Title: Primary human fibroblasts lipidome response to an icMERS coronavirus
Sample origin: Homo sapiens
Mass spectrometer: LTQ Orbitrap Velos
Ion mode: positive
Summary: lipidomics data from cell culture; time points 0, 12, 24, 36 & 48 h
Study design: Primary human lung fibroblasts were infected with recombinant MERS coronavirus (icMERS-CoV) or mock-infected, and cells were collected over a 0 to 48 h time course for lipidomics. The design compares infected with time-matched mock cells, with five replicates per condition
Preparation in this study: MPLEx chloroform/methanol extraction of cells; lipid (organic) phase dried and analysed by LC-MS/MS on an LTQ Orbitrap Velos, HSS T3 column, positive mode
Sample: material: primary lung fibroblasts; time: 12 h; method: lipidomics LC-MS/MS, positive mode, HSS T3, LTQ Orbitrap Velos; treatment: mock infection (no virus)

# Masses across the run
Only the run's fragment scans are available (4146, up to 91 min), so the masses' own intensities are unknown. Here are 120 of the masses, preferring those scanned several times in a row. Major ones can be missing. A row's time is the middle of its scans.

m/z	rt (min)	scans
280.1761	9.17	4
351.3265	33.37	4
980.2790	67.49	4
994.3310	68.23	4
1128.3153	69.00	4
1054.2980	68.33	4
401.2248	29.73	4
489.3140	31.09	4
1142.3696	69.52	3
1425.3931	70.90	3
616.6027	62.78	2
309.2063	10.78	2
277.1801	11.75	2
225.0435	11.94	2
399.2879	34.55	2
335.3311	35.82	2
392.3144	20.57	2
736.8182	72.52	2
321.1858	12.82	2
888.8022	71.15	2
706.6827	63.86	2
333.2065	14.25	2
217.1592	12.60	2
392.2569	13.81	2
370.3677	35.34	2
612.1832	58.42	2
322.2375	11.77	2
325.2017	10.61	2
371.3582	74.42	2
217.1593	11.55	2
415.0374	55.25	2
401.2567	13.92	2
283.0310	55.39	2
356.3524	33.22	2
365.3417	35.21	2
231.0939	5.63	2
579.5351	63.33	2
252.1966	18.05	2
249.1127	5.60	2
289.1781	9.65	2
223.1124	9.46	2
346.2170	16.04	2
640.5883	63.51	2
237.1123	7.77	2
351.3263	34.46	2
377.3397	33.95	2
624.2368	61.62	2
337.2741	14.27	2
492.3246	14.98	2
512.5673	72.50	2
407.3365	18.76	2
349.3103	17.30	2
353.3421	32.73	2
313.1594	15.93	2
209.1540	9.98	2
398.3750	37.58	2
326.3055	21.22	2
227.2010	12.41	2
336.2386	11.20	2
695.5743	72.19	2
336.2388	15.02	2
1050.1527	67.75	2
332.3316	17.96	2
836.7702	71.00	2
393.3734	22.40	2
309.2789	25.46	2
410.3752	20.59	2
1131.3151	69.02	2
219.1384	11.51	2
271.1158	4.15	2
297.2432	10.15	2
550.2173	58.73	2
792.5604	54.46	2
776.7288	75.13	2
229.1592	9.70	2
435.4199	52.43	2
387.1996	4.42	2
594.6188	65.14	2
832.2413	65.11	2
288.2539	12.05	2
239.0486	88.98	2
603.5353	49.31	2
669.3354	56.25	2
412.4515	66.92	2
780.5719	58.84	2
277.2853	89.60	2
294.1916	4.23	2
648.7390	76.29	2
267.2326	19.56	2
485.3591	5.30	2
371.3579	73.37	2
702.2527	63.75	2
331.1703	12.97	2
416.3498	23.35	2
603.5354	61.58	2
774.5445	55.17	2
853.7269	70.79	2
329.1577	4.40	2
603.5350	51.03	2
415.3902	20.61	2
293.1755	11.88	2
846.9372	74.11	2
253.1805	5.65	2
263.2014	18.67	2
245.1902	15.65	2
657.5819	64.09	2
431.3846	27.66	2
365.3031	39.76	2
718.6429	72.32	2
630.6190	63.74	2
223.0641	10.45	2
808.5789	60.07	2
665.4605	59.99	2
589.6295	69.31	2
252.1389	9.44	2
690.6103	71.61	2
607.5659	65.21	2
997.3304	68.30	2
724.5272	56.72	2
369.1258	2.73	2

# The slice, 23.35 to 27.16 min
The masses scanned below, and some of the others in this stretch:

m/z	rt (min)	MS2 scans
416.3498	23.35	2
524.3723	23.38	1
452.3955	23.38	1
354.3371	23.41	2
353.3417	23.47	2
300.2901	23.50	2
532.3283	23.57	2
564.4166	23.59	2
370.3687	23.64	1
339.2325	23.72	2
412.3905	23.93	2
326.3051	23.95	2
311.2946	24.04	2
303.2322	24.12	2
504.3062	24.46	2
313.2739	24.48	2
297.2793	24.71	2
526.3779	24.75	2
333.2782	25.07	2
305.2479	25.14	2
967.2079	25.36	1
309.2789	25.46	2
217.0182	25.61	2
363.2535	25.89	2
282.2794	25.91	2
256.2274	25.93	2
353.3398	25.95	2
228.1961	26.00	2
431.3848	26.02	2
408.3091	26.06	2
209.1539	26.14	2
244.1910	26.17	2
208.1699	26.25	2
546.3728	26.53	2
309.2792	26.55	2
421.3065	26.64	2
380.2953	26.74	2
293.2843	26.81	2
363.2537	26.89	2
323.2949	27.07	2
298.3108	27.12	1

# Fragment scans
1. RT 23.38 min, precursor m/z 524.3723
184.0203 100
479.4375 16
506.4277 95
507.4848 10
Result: Tentative composition C26H55NO7P+. This scan alone may not settle the call. Much of the strong signal is not assigned to this ion.

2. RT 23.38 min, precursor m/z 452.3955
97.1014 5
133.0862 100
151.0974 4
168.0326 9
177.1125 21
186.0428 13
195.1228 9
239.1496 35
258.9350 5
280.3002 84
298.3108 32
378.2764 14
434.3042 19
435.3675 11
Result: [M+NH4]+ of C24H50O6; probably CCCCCCCCCCCCCCOCCOCCOCCOCCOCCO or a near isomer. (p = 0.70).
Annotated peaks:
- 97.1014 C7H13+
- 151.0974 C6H15O4+
- 195.1228 C8H19O5+
- 239.1496 C10H23O6+
- 435.3675 C24H51O6+

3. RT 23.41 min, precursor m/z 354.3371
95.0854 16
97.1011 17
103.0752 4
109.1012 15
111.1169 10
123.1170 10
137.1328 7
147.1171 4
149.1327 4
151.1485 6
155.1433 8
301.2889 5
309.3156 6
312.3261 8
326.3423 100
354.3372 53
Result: C22H44NO2+; most likely C22H43NO2 as [M+H]+. No structure assigned. (p = 0.73).
Annotated peaks:
- 95.0854 C7H11+
- 97.1011 C7H13+
- 103.0752 C5H11O2+
- 109.1012 C8H13+
- 111.1169 C8H15+
- 123.1170 C9H15+
- 137.1328 C10H17+
- 147.1171 C11H15+
- 149.1327 C11H17+
- 151.1485 C11H19+
- 155.1433 C10H19O+
- 301.2889 C22H37+
- 309.3156 C21H41O+
- 312.3261 C20H42NO+
- 326.3423 C21H44NO+
- 354.3372 C22H44NO2+ precursor

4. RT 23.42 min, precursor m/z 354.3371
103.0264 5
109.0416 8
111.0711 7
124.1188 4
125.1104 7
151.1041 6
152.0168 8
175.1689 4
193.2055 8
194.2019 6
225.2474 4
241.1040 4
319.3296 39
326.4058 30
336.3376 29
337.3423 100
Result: The ion is C22H44NO2+. This scan alone may not settle the call. Much of the strong signal is not assigned to this ion.

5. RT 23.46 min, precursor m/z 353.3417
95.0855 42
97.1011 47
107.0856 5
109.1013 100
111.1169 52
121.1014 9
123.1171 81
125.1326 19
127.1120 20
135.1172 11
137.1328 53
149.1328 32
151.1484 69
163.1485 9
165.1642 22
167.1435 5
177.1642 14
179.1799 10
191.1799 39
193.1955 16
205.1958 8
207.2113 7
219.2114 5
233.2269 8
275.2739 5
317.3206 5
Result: C23H45O2+; most likely C23H44O2 as [M+H]+. No structure assigned. (p = 0.93).
Annotated peaks:
- 95.0855 C7H11+
- 97.1011 C7H13+
- 107.0856 C8H11+
- 109.1013 C8H13+
- 111.1169 C8H15+
- 121.1014 C9H13+
- 123.1171 C9H15+
- 125.1326 C9H17+
- 127.1120 C8H15O+
- 135.1172 C10H15+
- 137.1328 C10H17+
- 149.1328 C11H17+
- 151.1484 C11H19+
- 163.1485 C12H19+
- 165.1642 C12H21+
- 167.1435 C11H19O+
- 177.1642 C13H21+
- 179.1799 C13H23+
- 191.1799 C14H23+
- 193.1955 C14H25+
- 207.2113 C15H27+
- 275.2739 C20H35+
- 317.3206 C23H41+

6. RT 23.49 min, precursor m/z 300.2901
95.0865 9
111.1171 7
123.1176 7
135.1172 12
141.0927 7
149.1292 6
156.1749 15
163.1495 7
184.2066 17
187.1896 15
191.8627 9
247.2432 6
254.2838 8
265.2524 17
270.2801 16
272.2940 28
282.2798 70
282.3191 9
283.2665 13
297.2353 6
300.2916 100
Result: The ion is C18H38NO2+. (p = 0.99).
Annotated peaks:
- 95.0865 C7H11+
- 111.1171 C8H15+
- 123.1176 C9H15+
- 135.1172 C10H15+
- 156.1749 C10H22N+
- 184.2066 C12H26N+
- 247.2432 C18H31+
- 254.2838 C17H36N+
- 265.2524 C18H33O+
- 270.2801 C17H36NO+
- 272.2940 C17H38NO+
- 282.2798 C18H36NO+
- 300.2916 C18H38NO2+ precursor

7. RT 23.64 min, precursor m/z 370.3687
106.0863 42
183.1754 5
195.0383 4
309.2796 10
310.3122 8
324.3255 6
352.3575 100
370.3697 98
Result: The ion is C23H48NO2+. (p = 1.00).
Annotated peaks:
- 106.0863 C4H12NO2+
- 183.1754 C12H23O+
- 310.3122 C20H40NO+
- 324.3255 C21H42NO+
- 352.3575 C23H46NO+
- 370.3697 C23H48NO2+ precursor

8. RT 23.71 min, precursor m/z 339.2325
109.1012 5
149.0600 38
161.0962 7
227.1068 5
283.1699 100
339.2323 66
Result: C23H31O2+; most likely C23H30O2 as [M+H]+. No structure assigned. (p = 0.95).
Structure candidates for C23H30O2 [M+H]+, most likely first:
- CCOc1ccc(C(=O)c2cc(C(C)(C)C)cc(C(C)(C)C)c2)cc1 (in silico): 0.12
- other: 0.88
Annotated peaks:
- 109.1012 C8H13+
- 149.0600 C9H9O2+
- 161.0962 C11H13O+
- 227.1068 C15H15O2+
- 283.1699 C19H23O2+
- 339.2323 C23H31O2+ precursor

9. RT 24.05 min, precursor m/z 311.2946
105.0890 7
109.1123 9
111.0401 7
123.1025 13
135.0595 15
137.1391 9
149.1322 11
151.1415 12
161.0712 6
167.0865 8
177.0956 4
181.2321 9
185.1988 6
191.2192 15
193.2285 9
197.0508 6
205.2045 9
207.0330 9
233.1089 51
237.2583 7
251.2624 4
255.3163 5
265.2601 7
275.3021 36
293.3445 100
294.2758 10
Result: Tentative composition C20H39O2+. Much of the strong signal is not assigned to this ion.

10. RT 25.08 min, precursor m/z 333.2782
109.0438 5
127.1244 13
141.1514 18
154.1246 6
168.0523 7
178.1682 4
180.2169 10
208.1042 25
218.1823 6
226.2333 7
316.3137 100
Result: Tentative composition C20H38NaO2+. Another ion of the same compound would help confirm this. Much of the strong signal is not assigned to this ion.

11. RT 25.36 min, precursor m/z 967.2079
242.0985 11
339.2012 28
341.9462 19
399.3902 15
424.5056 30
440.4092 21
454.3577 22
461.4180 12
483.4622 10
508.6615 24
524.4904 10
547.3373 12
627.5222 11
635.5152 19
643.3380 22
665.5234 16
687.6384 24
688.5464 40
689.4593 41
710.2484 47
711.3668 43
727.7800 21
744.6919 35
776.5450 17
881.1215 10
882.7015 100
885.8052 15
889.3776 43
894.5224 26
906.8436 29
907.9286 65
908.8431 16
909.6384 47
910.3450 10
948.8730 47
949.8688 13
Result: Tentative composition C30H50N8O20P3S+. Another ion of the same compound would help confirm this. Much of the strong signal is not assigned to this ion.

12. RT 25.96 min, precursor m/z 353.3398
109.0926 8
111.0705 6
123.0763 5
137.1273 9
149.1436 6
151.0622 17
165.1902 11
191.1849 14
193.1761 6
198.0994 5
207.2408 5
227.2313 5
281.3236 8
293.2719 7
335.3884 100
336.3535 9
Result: The ion is C23H45O2+. This scan alone may not settle the call. Much of the strong signal is not assigned to this ion.

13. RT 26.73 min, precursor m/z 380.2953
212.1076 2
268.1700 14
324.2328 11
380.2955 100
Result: C26H38NO+; most likely C26H37NO as [M+H]+. No structure assigned. (p = 0.92).
Structure candidates for C26H37NO [M+H]+, most likely first:
- 2-phenyl-N-(2,4,6-tritert-butylphenyl)acetamide, CC(C)(C)c1cc(C(C)(C)C)c(NC(=O)Cc2ccccc2)c(C(C)(C)C)c1: 0.22
- Cc1ccc(C(=O)Nc2c(C(C)(C)C)cc(C(C)(C)C)cc2C(C)(C)C)cc1 (in silico): 0.04
- other: 0.74
Annotated peaks:
- 212.1076 C14H14NO+
- 268.1700 C18H22NO+
- 324.2328 C22H30NO+
- 380.2955 C26H38NO+ precursor

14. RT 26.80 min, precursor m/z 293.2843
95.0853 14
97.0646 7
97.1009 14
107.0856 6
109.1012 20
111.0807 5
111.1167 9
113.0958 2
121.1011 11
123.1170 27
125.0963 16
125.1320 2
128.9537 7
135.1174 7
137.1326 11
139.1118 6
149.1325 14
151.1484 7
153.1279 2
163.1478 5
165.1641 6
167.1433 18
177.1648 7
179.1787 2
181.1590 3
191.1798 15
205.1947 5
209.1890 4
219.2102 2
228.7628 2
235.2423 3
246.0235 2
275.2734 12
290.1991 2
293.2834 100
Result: The ion is C20H37O+. (p = 1.00).
Annotated peaks:
- 95.0853 C7H11+
- 97.0646 C6H9O+
- 97.1009 C7H13+
- 107.0856 C8H11+
- 109.1012 C8H13+
- 111.0807 C7H11O+
- 111.1167 C8H15+
- 113.0958 C7H13O+
- 121.1011 C9H13+
- 123.1170 C9H15+
- 125.0963 C8H13O+
- 125.1320 C9H17+
- 135.1174 C10H15+
- 137.1326 C10H17+
- 139.1118 C9H15O+
- 149.1325 C11H17+
- 151.1484 C11H19+
- 153.1279 C10H17O+
- 163.1478 C12H19+
- 165.1641 C12H21+
- 167.1433 C11H19O+
- 177.1648 C13H21+
- 179.1787 C13H23+
- 181.1590 C12H21O+
- 191.1798 C14H23+
- 205.1947 C15H25+
- 219.2102 C16H27+
- 235.2423 C17H31+
- 275.2734 C20H35+
- 293.2834 C20H37O+ precursor

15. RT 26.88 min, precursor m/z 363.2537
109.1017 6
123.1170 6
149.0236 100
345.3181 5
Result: C22H35O4+; most likely C22H34O4 as [M+H]+. No structure assigned. (p = 0.97). Class: Benzene and substituted derivatives.
Annotated peaks:
- 109.1017 C8H13+
- 123.1170 C9H15+
- 149.0236 C8H5O3+

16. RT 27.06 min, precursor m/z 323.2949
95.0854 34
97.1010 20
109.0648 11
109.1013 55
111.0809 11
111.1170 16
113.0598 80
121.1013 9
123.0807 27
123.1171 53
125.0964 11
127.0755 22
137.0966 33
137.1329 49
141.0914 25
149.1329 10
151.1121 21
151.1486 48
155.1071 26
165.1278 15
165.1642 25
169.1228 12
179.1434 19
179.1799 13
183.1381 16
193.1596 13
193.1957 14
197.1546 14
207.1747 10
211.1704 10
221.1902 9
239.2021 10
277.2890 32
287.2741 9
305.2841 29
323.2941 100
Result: C21H39O2+; most likely C21H38O2 as [M+H]+. No structure assigned. (p = 0.81).
Structure candidates for C21H38O2 [M+H]+, most likely first:
- 3-Hexadecyl-5-methylfuran-2(5H)-one, CCCCCCCCCCCCCCCCC1=CC(C)OC1=O: 0.16
- other: 0.84
Annotated peaks:
- 95.0854 C7H11+
- 97.1010 C7H13+
- 109.0648 C7H9O+
- 109.1013 C8H13+
- 111.0809 C7H11O+
- 111.1170 C8H15+
- 113.0598 C6H9O2+
- 121.1013 C9H13+
- 123.0807 C8H11O+
- 123.1171 C9H15+
- 125.0964 C8H13O+
- 127.0755 C7H11O2+
- 137.0966 C9H13O+
- 137.1329 C10H17+
- 141.0914 C8H13O2+
- 149.1329 C11H17+
- 151.1121 C10H15O+
- 151.1486 C11H19+
- 155.1071 C9H15O2+
- 165.1278 C11H17O+
- 165.1642 C12H21+
- 169.1228 C10H17O2+
- 179.1434 C12H19O+
- 179.1799 C13H23+
- 183.1381 C11H19O2+
- 193.1596 C13H21O+
- 193.1957 C14H25+
- 197.1546 C12H21O2+
- 207.1747 C14H23O+
- 211.1704 C13H23O2+
- 221.1902 C15H25O+
- 277.2890 C20H37+
- 287.2741 C21H35+
- 305.2841 C21H37O+
- 323.2941 C21H39O2+ precursor

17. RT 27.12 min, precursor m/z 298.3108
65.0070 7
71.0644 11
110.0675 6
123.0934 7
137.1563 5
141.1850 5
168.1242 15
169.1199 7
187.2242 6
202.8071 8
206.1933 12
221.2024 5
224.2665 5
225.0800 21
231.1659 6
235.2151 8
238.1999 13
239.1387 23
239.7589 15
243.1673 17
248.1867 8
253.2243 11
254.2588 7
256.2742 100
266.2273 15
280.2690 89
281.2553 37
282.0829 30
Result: Tentative composition C19H40NO+. Much of the strong signal is not assigned to this ion.

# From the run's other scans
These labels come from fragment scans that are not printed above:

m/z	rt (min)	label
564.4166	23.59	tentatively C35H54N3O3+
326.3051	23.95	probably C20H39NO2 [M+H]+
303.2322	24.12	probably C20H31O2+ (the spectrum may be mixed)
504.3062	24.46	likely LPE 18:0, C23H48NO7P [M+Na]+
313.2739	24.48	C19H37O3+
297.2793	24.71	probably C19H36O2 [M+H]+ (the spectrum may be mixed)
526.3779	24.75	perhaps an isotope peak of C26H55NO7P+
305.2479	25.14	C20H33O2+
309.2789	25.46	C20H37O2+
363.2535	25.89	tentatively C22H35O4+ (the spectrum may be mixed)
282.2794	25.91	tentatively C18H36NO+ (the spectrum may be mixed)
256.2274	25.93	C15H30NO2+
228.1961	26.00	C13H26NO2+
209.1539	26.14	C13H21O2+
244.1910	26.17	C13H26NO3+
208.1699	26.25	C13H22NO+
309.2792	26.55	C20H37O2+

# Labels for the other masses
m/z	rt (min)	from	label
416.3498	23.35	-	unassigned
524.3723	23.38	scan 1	tentatively C26H55NO7P+ (the spectrum may be mixed)
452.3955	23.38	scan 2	likely CCCCCCCCCCCCCCOCCOCCOCCOCCOCCO or an isomer, C24H50O6 [M+NH4]+, usually a lab contaminant
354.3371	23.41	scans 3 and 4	probably C22H43NO2 [M+H]+
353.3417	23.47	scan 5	probably C23H44O2 [M+H]+
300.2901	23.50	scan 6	C18H38NO2+
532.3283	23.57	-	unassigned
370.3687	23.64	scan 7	C23H48NO2+
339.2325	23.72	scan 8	probably C23H30O2 [M+H]+
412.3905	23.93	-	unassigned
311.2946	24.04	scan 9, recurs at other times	tentatively C20H39O2+ (the spectrum may be mixed) (perhaps background, or a peak's tail)
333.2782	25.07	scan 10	tentatively C20H38NaO2+ (the spectrum may be mixed)
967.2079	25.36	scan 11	tentatively C30H50N8O20P3S+ (the spectrum may be mixed)
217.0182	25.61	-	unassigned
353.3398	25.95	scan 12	probably C23H45O2+ (the spectrum may be mixed)
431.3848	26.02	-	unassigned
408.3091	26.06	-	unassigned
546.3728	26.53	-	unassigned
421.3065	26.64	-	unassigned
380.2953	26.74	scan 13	probably C26H37NO [M+H]+
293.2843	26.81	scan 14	C20H37O+
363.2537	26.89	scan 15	probably C22H34O4 [M+H]+
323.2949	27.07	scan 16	probably C21H38O2 [M+H]+
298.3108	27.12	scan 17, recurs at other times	tentatively C19H40NO+ (the spectrum may be mixed) (perhaps background, or a peak's tail)